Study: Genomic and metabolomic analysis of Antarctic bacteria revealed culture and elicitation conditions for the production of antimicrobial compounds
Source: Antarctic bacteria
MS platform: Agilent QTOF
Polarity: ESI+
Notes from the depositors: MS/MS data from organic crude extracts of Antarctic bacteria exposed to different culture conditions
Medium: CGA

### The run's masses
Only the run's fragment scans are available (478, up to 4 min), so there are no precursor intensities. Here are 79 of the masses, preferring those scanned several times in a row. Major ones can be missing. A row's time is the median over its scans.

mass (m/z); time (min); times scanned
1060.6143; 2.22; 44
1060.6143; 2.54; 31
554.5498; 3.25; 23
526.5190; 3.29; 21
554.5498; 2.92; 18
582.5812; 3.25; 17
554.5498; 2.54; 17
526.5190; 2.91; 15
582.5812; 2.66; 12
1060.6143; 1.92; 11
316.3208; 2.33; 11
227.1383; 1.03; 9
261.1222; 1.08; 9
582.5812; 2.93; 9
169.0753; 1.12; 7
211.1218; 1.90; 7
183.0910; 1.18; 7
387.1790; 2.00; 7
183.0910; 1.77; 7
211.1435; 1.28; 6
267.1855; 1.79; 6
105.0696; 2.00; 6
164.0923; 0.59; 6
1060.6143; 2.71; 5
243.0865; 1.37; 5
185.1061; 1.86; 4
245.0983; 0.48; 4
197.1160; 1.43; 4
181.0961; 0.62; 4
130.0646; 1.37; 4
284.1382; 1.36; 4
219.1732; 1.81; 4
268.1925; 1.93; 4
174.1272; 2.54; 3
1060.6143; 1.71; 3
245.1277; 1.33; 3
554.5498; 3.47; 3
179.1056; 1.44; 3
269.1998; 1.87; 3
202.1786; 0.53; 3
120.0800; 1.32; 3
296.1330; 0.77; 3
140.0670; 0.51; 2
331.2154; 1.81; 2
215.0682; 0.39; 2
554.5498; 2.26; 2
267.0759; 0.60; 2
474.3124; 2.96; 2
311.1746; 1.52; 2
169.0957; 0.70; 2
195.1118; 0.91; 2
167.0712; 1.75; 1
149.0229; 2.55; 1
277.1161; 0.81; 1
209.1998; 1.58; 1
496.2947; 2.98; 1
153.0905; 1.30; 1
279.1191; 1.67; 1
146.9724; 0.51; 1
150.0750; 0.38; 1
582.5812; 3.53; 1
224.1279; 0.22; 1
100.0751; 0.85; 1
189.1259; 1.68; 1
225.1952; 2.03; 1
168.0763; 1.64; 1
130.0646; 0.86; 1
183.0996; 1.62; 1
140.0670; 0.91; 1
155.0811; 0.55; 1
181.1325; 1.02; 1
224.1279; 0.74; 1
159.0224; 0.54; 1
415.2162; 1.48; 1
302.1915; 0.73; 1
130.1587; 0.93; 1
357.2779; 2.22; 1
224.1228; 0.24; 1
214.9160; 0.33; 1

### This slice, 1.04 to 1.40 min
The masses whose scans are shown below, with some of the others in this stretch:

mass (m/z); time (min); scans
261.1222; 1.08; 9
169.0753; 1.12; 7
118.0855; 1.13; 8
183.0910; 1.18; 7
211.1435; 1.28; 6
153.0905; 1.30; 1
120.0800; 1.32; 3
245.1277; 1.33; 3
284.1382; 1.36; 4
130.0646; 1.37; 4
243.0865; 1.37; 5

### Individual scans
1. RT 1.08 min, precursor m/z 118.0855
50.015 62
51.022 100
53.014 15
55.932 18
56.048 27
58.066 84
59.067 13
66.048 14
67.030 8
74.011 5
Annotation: Best ion formula, uncertain: C5H12NO2+. Estimated probability 0.67.
Peaks:
- 51.022 = C4H3+
- 56.048 = C3H6N+ loss of C2H6O2
- 58.066 = C3H8N+ loss of C2H4O2

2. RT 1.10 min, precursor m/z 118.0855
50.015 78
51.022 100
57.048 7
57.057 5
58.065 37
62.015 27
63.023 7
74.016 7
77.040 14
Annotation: Best ion formula, uncertain: C5H12NO2+. Estimated probability 0.67. Likely class: Carboxylic acids and derivatives.
Peaks:
- 51.022 = C4H3+
- 58.065 = C3H8N+ loss of C2H4O2

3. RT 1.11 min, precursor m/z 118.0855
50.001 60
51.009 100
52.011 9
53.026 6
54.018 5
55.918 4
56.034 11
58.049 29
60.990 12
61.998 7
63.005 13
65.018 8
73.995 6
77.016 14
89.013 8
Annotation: Best ion formula, uncertain: C5H12NO2+.

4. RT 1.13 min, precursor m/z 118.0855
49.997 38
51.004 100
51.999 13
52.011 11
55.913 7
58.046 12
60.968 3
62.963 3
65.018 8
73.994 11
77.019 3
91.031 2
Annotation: Best ion formula, uncertain: C5H12NO2+. Some main peaks are unassigned, so the spectrum may be mixed.

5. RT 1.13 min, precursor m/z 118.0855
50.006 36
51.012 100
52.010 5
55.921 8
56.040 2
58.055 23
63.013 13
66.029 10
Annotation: Composition C5H12NO2+; not identified further. This scan alone may not settle the call. Some main peaks are unassigned, so the spectrum may be mixed.

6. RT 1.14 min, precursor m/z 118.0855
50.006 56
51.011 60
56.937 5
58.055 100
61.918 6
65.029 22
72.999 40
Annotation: Composition C5H12NO2+; not identified further. Some main peaks are unassigned, so the spectrum may be mixed.

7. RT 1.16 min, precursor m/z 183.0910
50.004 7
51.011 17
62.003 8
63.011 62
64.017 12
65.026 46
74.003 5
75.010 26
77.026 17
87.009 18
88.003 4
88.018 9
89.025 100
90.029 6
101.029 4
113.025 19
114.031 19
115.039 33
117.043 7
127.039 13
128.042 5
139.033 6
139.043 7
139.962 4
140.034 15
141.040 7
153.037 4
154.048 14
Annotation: Likely formula C12H10N2 ([M+H]+, ion C12H11N2+). This scan alone may not settle the call. Estimated probability 0.91.
Peaks:
- 62.003 = C4N+
- 64.017 = C4H2N+
Structure candidates for C12H10N2 [M+H]+, most likely first:
- Harman, Cc1nccc2c1[nH]c1ccccc12 (0.48)
- Marinoquinoline A, Cc1nc2ccccc2c2cc[nH]c12 (0.03)
- not listed (0.49)

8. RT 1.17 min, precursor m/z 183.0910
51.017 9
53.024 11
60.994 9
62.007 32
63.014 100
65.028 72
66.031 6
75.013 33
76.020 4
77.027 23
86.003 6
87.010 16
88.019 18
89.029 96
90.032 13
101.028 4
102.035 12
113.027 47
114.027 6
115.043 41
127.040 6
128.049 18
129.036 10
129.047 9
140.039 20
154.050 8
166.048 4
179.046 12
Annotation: Composition C12H11N2+; not identified further. This scan alone may not settle the call. Some main peaks are unassigned, so the spectrum may be mixed.

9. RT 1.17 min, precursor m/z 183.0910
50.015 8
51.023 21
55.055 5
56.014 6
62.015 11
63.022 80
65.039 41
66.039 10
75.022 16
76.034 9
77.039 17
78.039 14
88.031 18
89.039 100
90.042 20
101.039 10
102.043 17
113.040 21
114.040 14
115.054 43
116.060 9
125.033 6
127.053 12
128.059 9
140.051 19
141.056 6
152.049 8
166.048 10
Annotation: Tentatively Harman, Cc1nccc2c1[nH]c1ccccc12 (C12H10N2, [M+H]+). Estimated probability 0.53.
Peaks:
- 51.023 = C4H3+
- 55.055 = C4H7+
- 63.022 = C5H3+
- 65.039 = C5H5+
- 77.039 = C6H5+
- 89.039 = C7H5+ loss of C5H6N2
- 101.039 = C8H5+ loss of C4H6N2
- 113.040 = C9H5+ loss of C3H6N2
- 115.054 = C9H7+ loss of C3H4N2
- 127.053 = C10H7+ loss of C2H4N2
- 152.049 = C11H6N+ loss of CH5N
Structure candidates for C12H10N2 [M+H]+, most likely first:
- Harman, Cc1nccc2c1[nH]c1ccccc12 (0.53)
- Marinoquinoline A, Cc1nc2ccccc2c2cc[nH]c12 (0.03)
- not listed (0.44)

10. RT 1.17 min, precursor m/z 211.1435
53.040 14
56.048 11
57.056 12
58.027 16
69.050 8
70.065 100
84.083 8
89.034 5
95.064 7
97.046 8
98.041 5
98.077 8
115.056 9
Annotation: Likely formula C11H18N2O2 ([M+H]+, ion C11H19N2O2+). Estimated probability 0.89.
Peaks:
- 56.048 = C3H6N+
- 58.027 = C2H4NO+
- 70.065 = C4H8N+
- 89.034 = C2H5N2O2+
Structure candidates for C11H18N2O2 [M+H]+, most likely first:
- Cyclo(proline-leucine), CC(C)CC1NC(=O)C2CCCN2C1=O (0.17)
- not listed (0.83)

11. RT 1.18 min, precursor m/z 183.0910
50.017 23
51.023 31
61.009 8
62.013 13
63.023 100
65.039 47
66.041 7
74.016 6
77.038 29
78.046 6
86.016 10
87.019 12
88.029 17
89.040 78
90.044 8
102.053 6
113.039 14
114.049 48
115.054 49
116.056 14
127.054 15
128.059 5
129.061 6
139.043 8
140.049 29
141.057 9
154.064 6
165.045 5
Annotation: Tentatively Harman, Cc1nccc2c1[nH]c1ccccc12 (C12H10N2, [M+H]+). Estimated probability 0.53.
Peaks:
- 51.023 = C4H3+
- 63.023 = C5H3+
- 65.039 = C5H5+
- 77.038 = C6H5+
- 89.040 = C7H5+ loss of C5H6N2
- 113.039 = C9H5+ loss of C3H6N2
- 115.054 = C9H7+ loss of C3H4N2
- 127.054 = C10H7+ loss of C2H4N2
- 140.049 = C10H6N+ loss of C2H5N
- 154.064 = C11H8N+ loss of CH3N
Structure candidates for C12H10N2 [M+H]+, most likely first:
- Harman, Cc1nccc2c1[nH]c1ccccc12 (0.53)
- Marinoquinoline A, Cc1nc2ccccc2c2cc[nH]c12 (0.03)
- not listed (0.44)

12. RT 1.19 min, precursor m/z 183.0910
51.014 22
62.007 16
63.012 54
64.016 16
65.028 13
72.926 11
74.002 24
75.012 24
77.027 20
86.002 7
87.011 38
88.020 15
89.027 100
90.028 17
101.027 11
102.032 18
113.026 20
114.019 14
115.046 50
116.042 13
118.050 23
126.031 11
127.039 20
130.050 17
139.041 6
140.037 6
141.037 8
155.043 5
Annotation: Best ion formula, uncertain: C12H11N2+. This scan alone may not settle the call. Some main peaks are unassigned, so the spectrum may be mixed.

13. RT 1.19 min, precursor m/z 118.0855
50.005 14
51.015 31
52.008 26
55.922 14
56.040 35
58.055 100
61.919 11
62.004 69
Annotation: Composition C5H12NO2+; not identified further. This scan alone may not settle the call. Some main peaks are unassigned, so the spectrum may be mixed.

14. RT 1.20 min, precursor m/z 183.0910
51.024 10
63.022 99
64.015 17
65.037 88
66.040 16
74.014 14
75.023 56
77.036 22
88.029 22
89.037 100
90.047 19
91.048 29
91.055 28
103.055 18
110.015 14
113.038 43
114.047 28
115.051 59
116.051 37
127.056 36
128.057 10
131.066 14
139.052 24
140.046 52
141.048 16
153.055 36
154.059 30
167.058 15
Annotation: Tentatively Harman, Cc1nccc2c1[nH]c1ccccc12 (C12H10N2, [M+H]+). Estimated probability 0.51.
Peaks:
- 51.024 = C4H3+
- 63.022 = C5H3+
- 65.037 = C5H5+
- 89.037 = C7H5+ loss of C5H6N2
- 91.055 = C7H7+ loss of C5H4N2
- 103.055 = C8H7+ loss of C4H4N2
- 113.038 = C9H5+ loss of C3H6N2
Structure candidates for C12H10N2 [M+H]+, most likely first:
- Harman, Cc1nccc2c1[nH]c1ccccc12 (0.51)
- Marinoquinoline A, Cc1nc2ccccc2c2cc[nH]c12 (0.03)
- not listed (0.46)

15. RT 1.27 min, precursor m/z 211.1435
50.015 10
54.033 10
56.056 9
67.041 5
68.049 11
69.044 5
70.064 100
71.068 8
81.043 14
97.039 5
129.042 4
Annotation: Likely Cyclo(proline-leucine), CC(C)CC1NC(=O)C2CCCN2C1=O or a close isomer (C11H18N2O2, [M+H]+). Estimated probability 0.78.
Peaks:
- 54.033 = C3H4N+
- 68.049 = C4H6N+
- 69.044 = C3H5N2+
- 70.064 = C4H8N+
- 81.043 = C4H5N2+
- 97.039 = C4H5N2O+

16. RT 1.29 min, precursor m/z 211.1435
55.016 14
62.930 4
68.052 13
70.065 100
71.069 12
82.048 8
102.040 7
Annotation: Likely formula C11H18N2O2 ([M+H]+, ion C11H19N2O2+). This scan alone may not settle the call. Estimated probability 0.93.
Peaks:
- 55.016 = C3H3O+
- 70.065 = C4H8N+
Structure candidates for C11H18N2O2 [M+H]+, most likely first:
- Cyclo(proline-leucine), CC(C)CC1NC(=O)C2CCCN2C1=O (0.35)
- not listed (0.65)

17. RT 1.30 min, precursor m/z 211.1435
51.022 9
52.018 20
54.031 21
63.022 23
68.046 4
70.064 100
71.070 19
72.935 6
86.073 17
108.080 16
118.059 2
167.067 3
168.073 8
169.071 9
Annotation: Likely formula C11H18N2O2 ([M+H]+, ion C11H19N2O2+). Estimated probability 0.90.
Peaks:
- 51.022 = C4H3+
- 52.018 = C3H2N+
- 63.022 = C5H3+
- 70.064 = C4H8N+
- 108.080 = C7H10N+
Structure candidates for C11H18N2O2 [M+H]+, most likely first:
- Cyclo(proline-leucine), CC(C)CC1NC(=O)C2CCCN2C1=O (0.24)
- not listed (0.76)

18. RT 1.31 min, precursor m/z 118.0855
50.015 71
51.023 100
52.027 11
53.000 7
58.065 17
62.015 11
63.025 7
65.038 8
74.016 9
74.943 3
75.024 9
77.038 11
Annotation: Best ion formula, uncertain: C5H12NO2+. Estimated probability 0.67.
Peaks:
- 51.023 = C4H3+
- 53.000 = C3HO+
- 58.065 = C3H8N+ loss of C2H4O2
- 65.038 = C5H5+ loss of 2 H2O + NH3

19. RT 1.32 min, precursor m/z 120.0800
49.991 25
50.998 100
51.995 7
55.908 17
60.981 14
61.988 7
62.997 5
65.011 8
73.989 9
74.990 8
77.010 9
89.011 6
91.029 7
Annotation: Best ion formula, uncertain: C8H10N+. This scan alone may not settle the call. Some main peaks are unassigned, so the spectrum may be mixed.

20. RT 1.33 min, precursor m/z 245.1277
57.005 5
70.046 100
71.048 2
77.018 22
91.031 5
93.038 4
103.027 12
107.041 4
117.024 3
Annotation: Best ion formula, uncertain: C14H17N2O2+. This scan alone may not settle the call. Some main peaks are unassigned, so the spectrum may be mixed.

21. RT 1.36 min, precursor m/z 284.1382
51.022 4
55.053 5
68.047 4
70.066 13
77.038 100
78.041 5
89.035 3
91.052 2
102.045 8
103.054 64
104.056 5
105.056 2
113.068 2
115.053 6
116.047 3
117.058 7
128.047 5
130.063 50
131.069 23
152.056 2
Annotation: Likely cyclo(L-Trp-L-Pro), O=C1NC(Cc2c[nH]c3ccccc23)C(=O)N2CCCC12 or a close isomer (C16H17N3O2, [M+H]+). Estimated probability 0.81.
Peaks:
- 51.022 = C4H3+
- 55.053 = C4H7+
- 70.066 = C4H8N+
- 77.038 = C6H5+
- 103.054 = C8H7+
- 115.053 = C9H7+

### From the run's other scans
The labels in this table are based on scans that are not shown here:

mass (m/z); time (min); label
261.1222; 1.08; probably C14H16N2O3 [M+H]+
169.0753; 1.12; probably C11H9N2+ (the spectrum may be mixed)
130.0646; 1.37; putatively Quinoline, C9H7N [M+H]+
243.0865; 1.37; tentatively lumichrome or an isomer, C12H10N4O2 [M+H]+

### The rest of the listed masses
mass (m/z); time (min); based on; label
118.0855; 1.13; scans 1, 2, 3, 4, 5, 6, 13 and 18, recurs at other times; tentatively C5H12NO2+ (perhaps background, or a peak's tail)
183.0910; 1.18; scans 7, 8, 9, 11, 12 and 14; tentatively Harman, C12H10N2 [M+H]+
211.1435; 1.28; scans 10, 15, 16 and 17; likely Cyclo(proline-leucine) or an isomer, C11H18N2O2 [M+H]+
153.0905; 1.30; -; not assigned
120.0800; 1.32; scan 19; tentatively C8H10N+ (the spectrum may be mixed)
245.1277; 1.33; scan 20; tentatively C14H17N2O2+ (the spectrum may be mixed)
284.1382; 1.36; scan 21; likely cyclo(L-Trp-L-Pro) or an isomer, C16H17N3O2 [M+H]+